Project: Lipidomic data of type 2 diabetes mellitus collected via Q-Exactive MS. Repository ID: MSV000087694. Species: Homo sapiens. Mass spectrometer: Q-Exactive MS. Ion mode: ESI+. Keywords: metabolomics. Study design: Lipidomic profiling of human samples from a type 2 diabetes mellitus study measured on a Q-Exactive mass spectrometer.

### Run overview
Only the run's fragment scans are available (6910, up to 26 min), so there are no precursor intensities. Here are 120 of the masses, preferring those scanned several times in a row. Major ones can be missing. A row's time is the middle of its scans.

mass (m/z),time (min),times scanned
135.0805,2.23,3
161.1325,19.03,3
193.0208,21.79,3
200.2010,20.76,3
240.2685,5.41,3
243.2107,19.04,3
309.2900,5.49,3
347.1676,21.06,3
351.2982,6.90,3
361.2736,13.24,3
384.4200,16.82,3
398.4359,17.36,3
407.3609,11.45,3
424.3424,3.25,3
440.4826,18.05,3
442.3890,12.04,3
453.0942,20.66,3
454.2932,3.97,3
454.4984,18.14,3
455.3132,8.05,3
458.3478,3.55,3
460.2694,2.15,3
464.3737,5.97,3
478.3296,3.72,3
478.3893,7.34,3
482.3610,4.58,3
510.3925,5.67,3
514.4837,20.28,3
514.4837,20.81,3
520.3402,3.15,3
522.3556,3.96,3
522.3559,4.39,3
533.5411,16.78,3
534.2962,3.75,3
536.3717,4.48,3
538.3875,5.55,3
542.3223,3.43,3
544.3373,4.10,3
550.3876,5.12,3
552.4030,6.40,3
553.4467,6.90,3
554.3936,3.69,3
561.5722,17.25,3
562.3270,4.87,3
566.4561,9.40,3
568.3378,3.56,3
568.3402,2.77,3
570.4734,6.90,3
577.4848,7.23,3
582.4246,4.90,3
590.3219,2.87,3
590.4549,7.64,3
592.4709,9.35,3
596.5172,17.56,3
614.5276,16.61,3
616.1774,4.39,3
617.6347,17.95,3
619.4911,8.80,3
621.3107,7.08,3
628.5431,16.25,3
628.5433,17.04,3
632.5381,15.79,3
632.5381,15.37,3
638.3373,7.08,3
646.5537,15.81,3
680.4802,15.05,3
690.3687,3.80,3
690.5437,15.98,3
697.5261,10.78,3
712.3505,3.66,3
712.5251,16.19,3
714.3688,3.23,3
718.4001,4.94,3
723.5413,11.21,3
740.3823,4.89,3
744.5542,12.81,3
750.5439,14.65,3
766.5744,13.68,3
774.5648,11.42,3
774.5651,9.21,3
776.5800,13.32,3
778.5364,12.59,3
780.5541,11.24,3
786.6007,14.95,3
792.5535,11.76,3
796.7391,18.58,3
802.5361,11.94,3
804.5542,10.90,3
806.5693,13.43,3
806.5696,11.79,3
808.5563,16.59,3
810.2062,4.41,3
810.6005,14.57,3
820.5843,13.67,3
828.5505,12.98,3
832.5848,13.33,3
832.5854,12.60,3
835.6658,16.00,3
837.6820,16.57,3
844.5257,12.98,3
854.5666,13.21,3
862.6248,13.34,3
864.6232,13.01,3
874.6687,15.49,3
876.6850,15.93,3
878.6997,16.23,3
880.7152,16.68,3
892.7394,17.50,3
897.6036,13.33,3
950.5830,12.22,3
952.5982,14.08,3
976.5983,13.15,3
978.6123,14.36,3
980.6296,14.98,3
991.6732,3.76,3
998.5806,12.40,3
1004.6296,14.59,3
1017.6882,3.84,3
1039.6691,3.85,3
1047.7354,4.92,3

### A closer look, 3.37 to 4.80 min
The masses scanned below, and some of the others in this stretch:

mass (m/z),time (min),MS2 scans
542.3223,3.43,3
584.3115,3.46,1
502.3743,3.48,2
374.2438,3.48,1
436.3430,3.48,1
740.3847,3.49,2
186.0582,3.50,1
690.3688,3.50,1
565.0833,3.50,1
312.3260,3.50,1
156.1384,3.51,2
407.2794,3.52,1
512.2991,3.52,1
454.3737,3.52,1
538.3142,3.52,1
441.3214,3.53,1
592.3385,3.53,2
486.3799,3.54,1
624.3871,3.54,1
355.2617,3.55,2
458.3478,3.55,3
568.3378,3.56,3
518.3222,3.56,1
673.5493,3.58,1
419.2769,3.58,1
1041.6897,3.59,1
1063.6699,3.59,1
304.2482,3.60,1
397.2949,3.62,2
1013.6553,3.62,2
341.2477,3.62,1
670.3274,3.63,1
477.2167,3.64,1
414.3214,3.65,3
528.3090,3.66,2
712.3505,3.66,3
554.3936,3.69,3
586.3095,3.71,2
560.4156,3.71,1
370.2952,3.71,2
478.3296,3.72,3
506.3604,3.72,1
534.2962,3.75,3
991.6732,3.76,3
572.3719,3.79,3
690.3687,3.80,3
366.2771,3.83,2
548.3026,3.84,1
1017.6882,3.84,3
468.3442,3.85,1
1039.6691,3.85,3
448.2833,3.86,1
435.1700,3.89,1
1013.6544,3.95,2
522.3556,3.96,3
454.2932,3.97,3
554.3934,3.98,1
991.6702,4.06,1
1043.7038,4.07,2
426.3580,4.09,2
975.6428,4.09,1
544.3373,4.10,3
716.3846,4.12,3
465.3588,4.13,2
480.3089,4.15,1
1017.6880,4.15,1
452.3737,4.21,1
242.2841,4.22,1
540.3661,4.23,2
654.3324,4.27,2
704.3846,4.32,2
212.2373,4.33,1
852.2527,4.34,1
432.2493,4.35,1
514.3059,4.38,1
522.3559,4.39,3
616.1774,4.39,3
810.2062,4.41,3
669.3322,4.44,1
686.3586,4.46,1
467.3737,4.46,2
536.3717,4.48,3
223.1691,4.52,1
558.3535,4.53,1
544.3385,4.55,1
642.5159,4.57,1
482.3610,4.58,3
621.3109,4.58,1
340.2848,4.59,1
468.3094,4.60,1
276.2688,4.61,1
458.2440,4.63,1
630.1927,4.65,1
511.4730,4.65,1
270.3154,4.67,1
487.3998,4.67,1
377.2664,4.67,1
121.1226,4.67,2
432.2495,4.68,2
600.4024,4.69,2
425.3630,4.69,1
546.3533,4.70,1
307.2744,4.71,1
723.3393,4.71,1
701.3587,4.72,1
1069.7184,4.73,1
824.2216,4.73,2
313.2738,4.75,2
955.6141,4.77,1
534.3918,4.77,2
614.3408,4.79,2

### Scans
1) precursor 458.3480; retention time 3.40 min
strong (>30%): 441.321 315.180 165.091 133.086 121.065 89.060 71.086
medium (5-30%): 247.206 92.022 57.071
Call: Composition C25H48NO6+; not identified further. Class: Benzene and substituted derivatives.
Fragment ions: 247.206 C17H27O+ | 165.091 C10H13O2+ | 121.065 C8H9O+ | 71.086 C5H11+ | 57.071 C4H9+

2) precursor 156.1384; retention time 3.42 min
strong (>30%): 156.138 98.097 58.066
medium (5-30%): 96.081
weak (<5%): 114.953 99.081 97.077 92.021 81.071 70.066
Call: [M+H]+ of C9H17NO; best candidate, uncertain: Triacetonamine, CC1(C)CC(=O)CC(C)(C)N1.
Chance of each structure for C9H17NO [M+H]+: Triacetonamine, CC1(C)CC(=O)CC(C)(C)N1: 0.66 | none of these: 0.34
Fragment ions: 156.138 precursor | 99.081 C6H11O+ (loss of C3H7N) | 98.097 C6H12N+ (loss of C3H6O) | 96.081 C6H10N+ (loss of C3H8O) | 58.066 C3H8N+ (loss of C6H10O)

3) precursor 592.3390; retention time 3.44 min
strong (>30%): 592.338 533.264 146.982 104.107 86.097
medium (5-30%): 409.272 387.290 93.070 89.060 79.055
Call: Probably LPC 22:5, C30H52NO7P, as [M+Na]+.
Fragment ions: 592.338 precursor | 533.264 C27H43NaO7P+ (loss of C3H9N) | 387.290 C25H39O3+ | 146.982 C2H5NaO4P+ | 104.107 C5H14NO+ | 93.070 C7H9+ | 86.097 C5H12N+ | 79.055 C6H7+

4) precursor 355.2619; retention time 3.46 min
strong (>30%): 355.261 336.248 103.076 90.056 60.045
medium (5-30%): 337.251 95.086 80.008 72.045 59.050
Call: Ion formula probably C19H35N2O4+.
Fragment ions: 355.261 precursor | 103.076 C5H11O2+ | 95.086 C7H11+ | 90.056 C3H8NO2+ | 72.045 C3H6NO+ | 60.045 C2H6NO+ | 59.050 C3H7O+

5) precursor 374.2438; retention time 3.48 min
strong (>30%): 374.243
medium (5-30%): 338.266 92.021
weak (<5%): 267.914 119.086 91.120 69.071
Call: Ion formula probably C21H32N3O3+. This scan alone may not settle the call.

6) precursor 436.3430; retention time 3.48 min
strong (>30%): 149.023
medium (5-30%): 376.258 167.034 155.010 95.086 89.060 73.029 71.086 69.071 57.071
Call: Ion formula probably C26H46NO4+. Class: Benzene and substituted derivatives.
Chance of each structure for C26H42O4 [M+NH4]+: Diisononyl phthalate, CC(C)CCCCCCOC(=O)c1ccccc1C(=O)OCCCCCCC(C)C: 0.23 | Dinonyl phthalate, CCCCCCCCCOC(=O)c1ccccc1C(=O)OCCCCCCCCC: 0.04 | none of these: 0.73
Fragment ions: 167.034 C8H7O4+ | 149.023 C8H5O3+ | 95.086 C7H11+ | 73.029 C3H5O2+ | 71.086 C5H11+ | 69.071 C5H9+ | 57.071 C4H9+

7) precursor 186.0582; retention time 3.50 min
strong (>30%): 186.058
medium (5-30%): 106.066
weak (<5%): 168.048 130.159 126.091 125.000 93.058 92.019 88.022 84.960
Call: Losses from the precursor: H2O to 168.048. Ranked ion formulas (unconfirmed): C8H12NO2S+, score 0.61. If right, neutral C8H11NO2S, [M+H]+. Assuming C8H12NO2S+: fragment formulas: 168.048 C8H10NOS+, 126.091 C7H12NO+, 106.066 C7H8N+, 88.022 C3H6NS+.

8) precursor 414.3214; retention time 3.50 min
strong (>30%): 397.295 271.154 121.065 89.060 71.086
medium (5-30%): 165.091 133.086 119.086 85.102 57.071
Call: Composition C23H44NO5+; not identified further.
Fragment ions: 165.091 C10H13O2+ | 121.065 C8H9O+ | 119.086 C9H11+ | 85.102 C6H13+ | 71.086 C5H11+ | 57.071 C4H9+

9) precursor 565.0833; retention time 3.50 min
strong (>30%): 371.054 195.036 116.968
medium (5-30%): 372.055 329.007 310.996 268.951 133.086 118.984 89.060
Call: Small ions: 133.086 C6H13O3+, 89.060 C4H9O2+.

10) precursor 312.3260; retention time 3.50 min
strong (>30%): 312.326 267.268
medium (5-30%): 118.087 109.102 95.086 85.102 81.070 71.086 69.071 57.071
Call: Ion C20H42NO+, likely [M+H]+ of C20H41NO; structure open.
Fragment ions: 312.326 precursor | 267.268 C18H35O+ (loss of C2H7N) | 109.102 C8H13+ | 95.086 C7H11+ | 85.102 C6H13+ | 81.070 C6H9+ | 71.086 C5H11+ | 69.071 C5H9+ | 57.071 C4H9+

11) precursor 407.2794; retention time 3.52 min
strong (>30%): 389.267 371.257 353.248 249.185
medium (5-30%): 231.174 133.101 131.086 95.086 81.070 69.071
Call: Ion C24H39O5+, likely [M+H]+ of C24H38O5; structure open.
Fragment ions: 353.248 C24H33O2+ (loss of 3 H2O) | 249.185 C16H25O2+ | 231.174 C16H23O+ | 133.101 C10H13+ | 131.086 C10H11+ | 95.086 C7H11+ | 81.070 C6H9+ | 69.071 C5H9+

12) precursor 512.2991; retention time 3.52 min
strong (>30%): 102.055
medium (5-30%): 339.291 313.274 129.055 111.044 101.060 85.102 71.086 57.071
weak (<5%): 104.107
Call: Ranked ion formulas (unconfirmed): C23H47NO9P+, score 0.58. If right, neutral C23H46NO9P, [M+H]+. Assuming C23H47NO9P+: fragment formulas: 339.291 C21H39O3+, 313.274 C19H37O3+, 129.055 C6H9O3+, 111.044 C6H7O2+, 104.107 C5H14NO+, 102.055 C4H8NO2+, 101.060 C5H9O2+, 85.102 C6H13+, 71.086 C5H11+, 57.071 C4H9+.

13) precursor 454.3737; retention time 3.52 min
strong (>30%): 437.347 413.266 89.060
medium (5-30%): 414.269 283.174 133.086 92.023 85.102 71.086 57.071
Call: Composition C23H52NO7+; not identified further.

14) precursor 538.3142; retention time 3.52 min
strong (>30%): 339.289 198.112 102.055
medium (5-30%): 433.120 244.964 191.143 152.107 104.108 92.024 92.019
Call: Small ions: 104.108 C5H14NO+, 102.055 C4H8NO2+. Often a marker: 104.108 (choline); isomers are possible.

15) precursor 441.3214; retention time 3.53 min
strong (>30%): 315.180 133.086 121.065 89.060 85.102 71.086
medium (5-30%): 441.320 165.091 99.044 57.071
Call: Composition C25H45O6+; not identified further. Class: Benzene and substituted derivatives.
Fragment ions: 441.320 precursor | 165.091 C10H13O2+ | 121.065 C8H9O+ | 99.044 C5H7O2+ | 85.102 C6H13+ | 71.086 C5H11+ | 57.071 C4H9+

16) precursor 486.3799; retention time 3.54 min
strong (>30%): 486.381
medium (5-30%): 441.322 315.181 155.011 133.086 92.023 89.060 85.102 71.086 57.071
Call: Ion C27H52NO6+, likely [M+NH4]+ of C27H48O6; structure open. This scan alone may not settle the call.
Fragment ions: 486.381 precursor | 441.322 C25H45O6+ (loss of C2H7N) | 315.181 C16H27O6+ | 85.102 C6H13+ | 71.086 C5H11+ | 57.071 C4H9+

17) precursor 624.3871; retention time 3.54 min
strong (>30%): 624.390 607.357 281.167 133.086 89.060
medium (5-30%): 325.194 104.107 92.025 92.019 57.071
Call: Small ions: 133.086 C6H13O3+, 104.107 C5H14NO+, 92.025 C4H2N3+, 89.060 C4H9O2+. Often a marker: 133.086 (polyethylene glycol unit), 104.107 (choline), 89.060 (polyethylene glycol unit); isomers are possible.

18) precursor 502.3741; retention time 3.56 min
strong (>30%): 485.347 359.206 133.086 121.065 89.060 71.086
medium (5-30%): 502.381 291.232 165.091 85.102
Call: Ion C27H52NO7+, likely [M+NH4]+ of C27H48O7; structure open. Class: Benzene and substituted derivatives.
Chance of each structure for C27H48O7 [M+NH4]+: CCCCCCC(C)(C)c1ccc(OCCOCCOCCOCCOCCOCCO)cc1: 0.21 | CCCCCCCCCc1ccc(OCCOCCOCCOCCOCCOCCO)cc1: 0.14 | none of these: 0.65
Fragment ions: 502.381 precursor | 165.091 C10H13O2+ | 121.065 C8H9O+ | 85.102 C6H13+ | 71.086 C5H11+

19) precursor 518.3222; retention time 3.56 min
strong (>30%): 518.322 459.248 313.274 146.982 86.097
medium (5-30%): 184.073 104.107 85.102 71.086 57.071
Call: Probably LPC 16:0, C24H50NO7P, as [M+Na]+.
Fragment ions: 518.322 precursor | 146.982 C2H5NaO4P+ | 104.107 C5H14NO+ | 86.097 C5H12N+ | 85.102 C6H13+ | 71.086 C5H11+ | 57.071 C4H9+

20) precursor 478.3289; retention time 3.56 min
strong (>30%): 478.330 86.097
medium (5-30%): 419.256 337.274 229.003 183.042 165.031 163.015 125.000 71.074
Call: Probably LPC 16:0, C24H50NO7P, as [M+H-H2O]+.
Fragment ions: 478.330 precursor | 419.256 C21H40O6P+ (loss of C3H9N) | 183.042 C5H12O5P+ | 165.031 C5H10O4P+ | 163.015 C5H8O4P+ | 125.000 C2H6O4P+ | 86.097 C5H12N+

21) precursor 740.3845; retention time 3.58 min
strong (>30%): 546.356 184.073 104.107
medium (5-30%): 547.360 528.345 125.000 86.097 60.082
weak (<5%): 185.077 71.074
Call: Small ions: 104.107 C5H14NO+, 86.097 C5H12N+. Often a marker: 104.107 (choline); isomers are possible.

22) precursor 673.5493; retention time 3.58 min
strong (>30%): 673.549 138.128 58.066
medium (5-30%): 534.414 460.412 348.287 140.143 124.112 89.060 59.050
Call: Small ions: 140.143 C9H18N+, 138.128 C9H16N+, 124.112 C8H14N+, 89.060 C4H9O2+.

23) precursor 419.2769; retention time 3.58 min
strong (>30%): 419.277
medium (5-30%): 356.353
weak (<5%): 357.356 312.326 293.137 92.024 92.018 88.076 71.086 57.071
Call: Small ions: 92.024 C4H2N3+, 88.076 C4H10NO+, 71.086 C5H11+.

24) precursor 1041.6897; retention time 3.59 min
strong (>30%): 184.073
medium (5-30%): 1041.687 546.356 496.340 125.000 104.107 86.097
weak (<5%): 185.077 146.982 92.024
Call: Small ions: 104.107 C5H14NO+, 86.097 C5H12N+. Often a marker: 104.107 (choline); isomers are possible.

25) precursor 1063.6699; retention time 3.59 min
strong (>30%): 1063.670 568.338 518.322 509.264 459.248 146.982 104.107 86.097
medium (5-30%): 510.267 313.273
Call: Small ions: 104.107 C5H14NO+, 86.097 C5H12N+. Often a marker: 104.107 (choline); isomers are possible.

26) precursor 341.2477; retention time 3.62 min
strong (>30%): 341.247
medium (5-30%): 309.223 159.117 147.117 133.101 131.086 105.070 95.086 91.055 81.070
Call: Losses from the precursor: CH4O to 309.223. Ranked ion formulas (unconfirmed): C23H33O2+, score 0.83. Assuming C23H33O2+: assigned ions: 309.223 C22H29O+, 159.117 C12H15+, 147.117 C11H15+, 133.101 C10H13+, 131.086 C10H11+, 105.070 C8H9+, 95.086 C7H11+, 91.055 C7H7+, 81.070 C6H9+.

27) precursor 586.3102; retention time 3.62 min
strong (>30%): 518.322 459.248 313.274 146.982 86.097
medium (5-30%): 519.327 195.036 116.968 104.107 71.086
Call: Small ions: 104.107 C5H14NO+, 86.097 C5H12N+, 71.086 C5H11+. Often a marker: 104.107 (choline), 86.097 (leucine or isoleucine immonium); isomers are possible.

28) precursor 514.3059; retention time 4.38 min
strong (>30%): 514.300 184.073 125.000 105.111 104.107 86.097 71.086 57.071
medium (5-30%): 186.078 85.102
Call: Small ions: 104.107 C5H14NO+, 86.097 C5H12N+, 85.102 C6H13+, 71.086 C5H11+. Often a marker: 104.107 (choline); isomers are possible.

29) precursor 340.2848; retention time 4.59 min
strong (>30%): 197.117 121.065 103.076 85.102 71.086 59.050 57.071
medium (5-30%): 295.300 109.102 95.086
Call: Ion C20H38NO3+, likely [M+NH4]+ of C20H34O3; structure open.
Fragment ions: 197.117 C11H17O3+ | 121.065 C8H9O+ | 109.102 C8H13+ | 103.076 C5H11O2+ | 95.086 C7H11+ | 85.102 C6H13+ | 71.086 C5H11+ | 59.050 C3H7O+ | 57.071 C4H9+

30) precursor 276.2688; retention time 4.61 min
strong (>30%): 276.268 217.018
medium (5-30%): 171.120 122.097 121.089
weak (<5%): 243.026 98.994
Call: Ion formula probably C19H34N+.

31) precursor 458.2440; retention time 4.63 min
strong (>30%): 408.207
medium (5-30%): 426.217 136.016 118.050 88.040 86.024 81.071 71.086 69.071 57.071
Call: Small ions: 118.050 C4H8NO3+, 88.040 C3H6NO2+, 86.024 C3H4NO2+, 81.071 C6H9+, 71.086 C5H11+, 69.071 C5H9+. Ranked ion formulas (unconfirmed): C19H42NO7P2+, score 0.30.

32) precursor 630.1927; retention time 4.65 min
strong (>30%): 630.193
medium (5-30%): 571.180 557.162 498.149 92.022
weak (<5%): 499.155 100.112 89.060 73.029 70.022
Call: Small ions: 100.112 C6H14N+, 89.060 C4H9O2+, 73.029 C3H5O2+.

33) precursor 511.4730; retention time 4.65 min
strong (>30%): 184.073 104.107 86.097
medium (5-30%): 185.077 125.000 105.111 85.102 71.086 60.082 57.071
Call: Small ions: 104.107 C5H14NO+, 86.097 C5H12N+, 85.102 C6H13+, 71.086 C5H11+. Often a marker: 104.107 (choline); isomers are possible.

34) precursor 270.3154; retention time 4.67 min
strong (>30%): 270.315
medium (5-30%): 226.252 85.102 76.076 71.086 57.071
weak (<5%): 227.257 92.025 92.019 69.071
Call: Ion formula probably C18H40N+. This spectrum alone may not be enough to confirm it.

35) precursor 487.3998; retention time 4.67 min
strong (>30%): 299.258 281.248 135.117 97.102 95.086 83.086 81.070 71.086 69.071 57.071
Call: Ion formula probably C28H55O6+. This scan alone may not settle the call.
Chance of each structure for C28H54O6 [M+H]+: CCCCCCCCC(O)C(CCCCCCCC(=O)O)OC(=O)CC(C)CCCC(C)(C)O: 0.19 | CCCCCCCCC(OC(=O)CC(C)CCCC(C)(C)O)C(O)CCCCCCCC(=O)O: 0.03 | none of these: 0.78
Fragment ions: 281.248 C18H33O2+ | 135.117 C10H15+ | 97.102 C7H13+ | 95.086 C7H11+ | 83.086 C6H11+ | 81.070 C6H9+ | 71.086 C5H11+ | 69.071 C5H9+ | 57.071 C4H9+

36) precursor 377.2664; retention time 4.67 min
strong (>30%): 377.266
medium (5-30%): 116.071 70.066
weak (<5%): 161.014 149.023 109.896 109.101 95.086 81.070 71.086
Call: Small ions: 116.071 C5H10NO2+, 109.101 C8H13+, 95.086 C7H11+, 81.070 C6H9+, 71.086 C5H11+, 70.066 C4H8N+. Often a marker: 70.066 (proline immonium); isomers are possible.

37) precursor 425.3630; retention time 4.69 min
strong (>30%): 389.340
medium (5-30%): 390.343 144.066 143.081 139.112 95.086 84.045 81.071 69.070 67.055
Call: Ion formula probably C26H49O4+.

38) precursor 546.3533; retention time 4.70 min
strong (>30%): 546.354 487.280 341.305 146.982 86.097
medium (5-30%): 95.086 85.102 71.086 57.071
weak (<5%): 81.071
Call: Ion C26H54NNaO7P+, likely [M+Na]+ of C26H54NO7P; structure open. Class: Glycerophospholipids.
Fragment ions: 546.354 precursor | 487.280 C23H45NaO7P+ (loss of C3H9N) | 146.982 C2H5NaO4P+ | 95.086 C7H11+ | 86.097 C5H12N+ | 85.102 C6H13+ | 81.071 C6H9+ | 71.086 C5H11+ | 57.071 C4H9+

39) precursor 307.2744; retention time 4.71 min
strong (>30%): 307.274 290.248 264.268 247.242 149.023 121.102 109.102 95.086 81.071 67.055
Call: Tentatively [(9Z,12Z,15Z)-octadeca-9,12,15-trienyl]urea, CCC=CCC=CCC=CCCCCCCCCNC(N)=O or a related isomer (C19H34N2O, [M+H]+).
Fragment ions: 307.274 precursor | 247.242 C18H31+ (loss of CH4N2O) | 121.102 C9H13+ | 109.102 C8H13+ | 95.086 C7H11+ | 81.071 C6H9+ | 67.055 C5H7+

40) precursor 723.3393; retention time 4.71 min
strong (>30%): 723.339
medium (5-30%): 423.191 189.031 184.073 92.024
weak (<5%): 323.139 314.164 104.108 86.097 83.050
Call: Small ions: 104.108 C5H14NO+, 86.097 C5H12N+.

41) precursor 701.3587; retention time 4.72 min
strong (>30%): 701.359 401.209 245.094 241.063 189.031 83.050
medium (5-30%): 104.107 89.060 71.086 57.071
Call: Ion formula probably C35H59O10P2+.
Chance of each structure for C35H58O10P2 [M+H]+: COP(=O)(OCC(CO)(CO)COP(=O)(OC)Oc1ccc(C(C)(C)C)cc1C(C)(C)C)Oc1ccc(C(C)(C)C)cc1C(C)(C)C (in silico): 0.14 | none of these: 0.86
Fragment ions: 701.359 precursor | 241.063 C11H14O4P+ | 189.031 C7H10O4P+ | 83.050 C5H7O+ | 71.086 C5H11+ | 57.071 C4H9+

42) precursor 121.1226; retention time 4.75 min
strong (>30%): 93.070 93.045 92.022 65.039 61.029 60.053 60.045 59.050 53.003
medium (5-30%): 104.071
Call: Unassigned.

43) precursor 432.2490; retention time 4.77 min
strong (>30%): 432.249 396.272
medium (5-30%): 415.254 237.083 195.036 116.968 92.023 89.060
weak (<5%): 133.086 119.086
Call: Small ions: 119.086 C9H11+, 89.060 C4H9O2+. Often a marker: 89.060 (polyethylene glycol unit); isomers are possible.

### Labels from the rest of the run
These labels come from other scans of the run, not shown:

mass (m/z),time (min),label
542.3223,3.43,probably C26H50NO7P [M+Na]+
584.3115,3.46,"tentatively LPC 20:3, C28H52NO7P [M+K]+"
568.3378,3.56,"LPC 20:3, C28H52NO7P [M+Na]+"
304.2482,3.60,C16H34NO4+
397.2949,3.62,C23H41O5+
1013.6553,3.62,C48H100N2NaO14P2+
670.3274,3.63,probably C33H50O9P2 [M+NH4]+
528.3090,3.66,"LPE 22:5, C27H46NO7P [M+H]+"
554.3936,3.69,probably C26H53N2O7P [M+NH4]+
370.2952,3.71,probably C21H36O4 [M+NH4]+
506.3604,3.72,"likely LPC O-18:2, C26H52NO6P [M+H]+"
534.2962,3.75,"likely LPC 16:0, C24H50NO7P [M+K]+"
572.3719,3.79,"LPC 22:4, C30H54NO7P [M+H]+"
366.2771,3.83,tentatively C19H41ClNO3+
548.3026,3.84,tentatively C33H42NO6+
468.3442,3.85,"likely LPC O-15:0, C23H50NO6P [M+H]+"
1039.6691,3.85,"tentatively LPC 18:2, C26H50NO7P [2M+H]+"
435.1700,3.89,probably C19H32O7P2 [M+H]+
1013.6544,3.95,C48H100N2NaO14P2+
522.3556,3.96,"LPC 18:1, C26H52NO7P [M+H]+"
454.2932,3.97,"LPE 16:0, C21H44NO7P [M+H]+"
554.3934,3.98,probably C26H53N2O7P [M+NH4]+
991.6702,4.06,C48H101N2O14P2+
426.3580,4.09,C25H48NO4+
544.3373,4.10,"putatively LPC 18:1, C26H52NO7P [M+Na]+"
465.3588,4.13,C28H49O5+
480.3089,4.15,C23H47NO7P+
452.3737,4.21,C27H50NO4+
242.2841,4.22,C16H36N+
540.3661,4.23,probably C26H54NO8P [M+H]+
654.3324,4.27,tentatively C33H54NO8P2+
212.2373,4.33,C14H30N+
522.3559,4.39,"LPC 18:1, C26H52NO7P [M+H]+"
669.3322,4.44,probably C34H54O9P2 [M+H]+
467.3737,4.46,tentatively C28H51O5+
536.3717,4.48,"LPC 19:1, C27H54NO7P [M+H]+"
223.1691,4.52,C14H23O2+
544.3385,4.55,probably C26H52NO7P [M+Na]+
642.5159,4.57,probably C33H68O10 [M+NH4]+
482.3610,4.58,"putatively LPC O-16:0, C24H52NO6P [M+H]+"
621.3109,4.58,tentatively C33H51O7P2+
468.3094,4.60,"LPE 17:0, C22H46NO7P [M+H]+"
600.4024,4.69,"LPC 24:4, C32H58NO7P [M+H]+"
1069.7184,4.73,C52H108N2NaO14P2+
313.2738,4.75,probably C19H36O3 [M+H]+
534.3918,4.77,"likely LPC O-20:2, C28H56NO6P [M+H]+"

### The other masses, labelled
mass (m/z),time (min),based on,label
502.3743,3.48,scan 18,probably C27H48O7 [M+NH4]+
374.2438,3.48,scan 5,tentatively C21H32N3O3+
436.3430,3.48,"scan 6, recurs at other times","tentatively C26H46NO4+ (perhaps background, or a peak's tail)"
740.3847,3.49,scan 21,unknown
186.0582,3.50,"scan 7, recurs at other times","unknown (perhaps background, or a peak's tail)"
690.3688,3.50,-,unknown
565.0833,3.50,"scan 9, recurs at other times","unknown (perhaps background, or a peak's tail)"
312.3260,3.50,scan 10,probably C20H41NO [M+H]+
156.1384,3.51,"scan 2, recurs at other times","tentatively Triacetonamine, C9H17NO [M+H]+, usually a lab contaminant (perhaps background, or a peak's tail)"
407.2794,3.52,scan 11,probably C24H38O5 [M+H]+
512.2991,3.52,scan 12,unknown
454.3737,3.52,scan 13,probably C23H52NO7+
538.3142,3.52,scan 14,unknown
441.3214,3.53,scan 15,C25H45O6+
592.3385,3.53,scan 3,"likely LPC 22:5, C30H52NO7P [M+Na]+"
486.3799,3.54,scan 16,probably C27H48O6 [M+NH4]+
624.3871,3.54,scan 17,unknown
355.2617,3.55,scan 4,tentatively C19H35N2O4+
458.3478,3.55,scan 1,C25H48NO6+
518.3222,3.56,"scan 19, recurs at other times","likely LPC 16:0, C24H50NO7P [M+Na]+ (perhaps background, or a peak's tail)"
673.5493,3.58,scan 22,unknown
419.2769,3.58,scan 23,unknown
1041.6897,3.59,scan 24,unknown
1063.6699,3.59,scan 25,unknown
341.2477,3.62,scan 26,unknown
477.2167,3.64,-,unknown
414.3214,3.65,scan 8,C23H44NO5+
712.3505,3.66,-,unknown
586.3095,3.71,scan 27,unknown
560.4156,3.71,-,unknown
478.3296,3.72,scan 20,"likely LPC 16:0, C24H50NO7P [M+H-H2O]+"
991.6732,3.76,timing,probably [2M+H]+ of the molecule that gives 534.2962 (likely LPC 16:0)
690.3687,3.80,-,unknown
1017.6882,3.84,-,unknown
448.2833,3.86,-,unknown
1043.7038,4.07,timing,probably [2M+H]+ of the molecule that gives 544.3373 (putatively LPC 18:1)
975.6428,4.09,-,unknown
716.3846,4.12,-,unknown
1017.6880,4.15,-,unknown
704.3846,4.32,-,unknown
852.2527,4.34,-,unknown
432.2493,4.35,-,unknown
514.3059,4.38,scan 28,unknown
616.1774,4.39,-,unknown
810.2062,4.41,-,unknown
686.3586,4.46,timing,probably [M+NH4]+ of the molecule that gives 669.3322 (C34H54O9P2)
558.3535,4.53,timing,probably [M+Na]+ of the molecule that gives 536.3717 (LPC 19:1)
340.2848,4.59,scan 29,probably C20H34O3 [M+NH4]+
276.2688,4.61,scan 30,tentatively C19H34N+
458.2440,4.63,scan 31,unknown
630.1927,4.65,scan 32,unknown
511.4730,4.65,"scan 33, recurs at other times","unknown (perhaps background, or a peak's tail)"
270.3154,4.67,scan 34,tentatively C18H40N+
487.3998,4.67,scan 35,tentatively C28H55O6+
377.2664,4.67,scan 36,unknown
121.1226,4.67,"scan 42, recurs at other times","unknown (perhaps background, or a peak's tail)"
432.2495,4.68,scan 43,unknown
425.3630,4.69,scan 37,tentatively C26H49O4+
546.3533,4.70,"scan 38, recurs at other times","probably C26H54NO7P [M+Na]+ (perhaps background, or a peak's tail)"
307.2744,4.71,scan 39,"tentatively [(9Z,12Z,15Z)-octadeca-9,12,15-trienyl]urea or an isomer, C19H34N2O [M+H]+"
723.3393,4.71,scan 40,unknown
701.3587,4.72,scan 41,tentatively C35H59O10P2+
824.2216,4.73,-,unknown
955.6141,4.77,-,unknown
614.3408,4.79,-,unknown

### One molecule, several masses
- At 3.75 min, 2 masses probably come from one molecule, likely LPC 16:0 (C24H50NO7P): 534.2962 [M+K]+ and 991.6732 [2M+H]+.
- At 4.10 min, 2 masses probably come from one molecule, putatively LPC 18:1 (C26H52NO7P): 544.3373 [M+Na]+ and 1043.7038 [2M+H]+.
- At 4.44 min, 2 masses probably come from one molecule, C34H54O9P2: 669.3322 [M+H]+ and 686.3586 [M+NH4]+.
- At 4.48 min, 2 masses probably come from one molecule, LPC 19:1 (C27H54NO7P): 536.3717 [M+H]+ and 558.3535 [M+Na]+.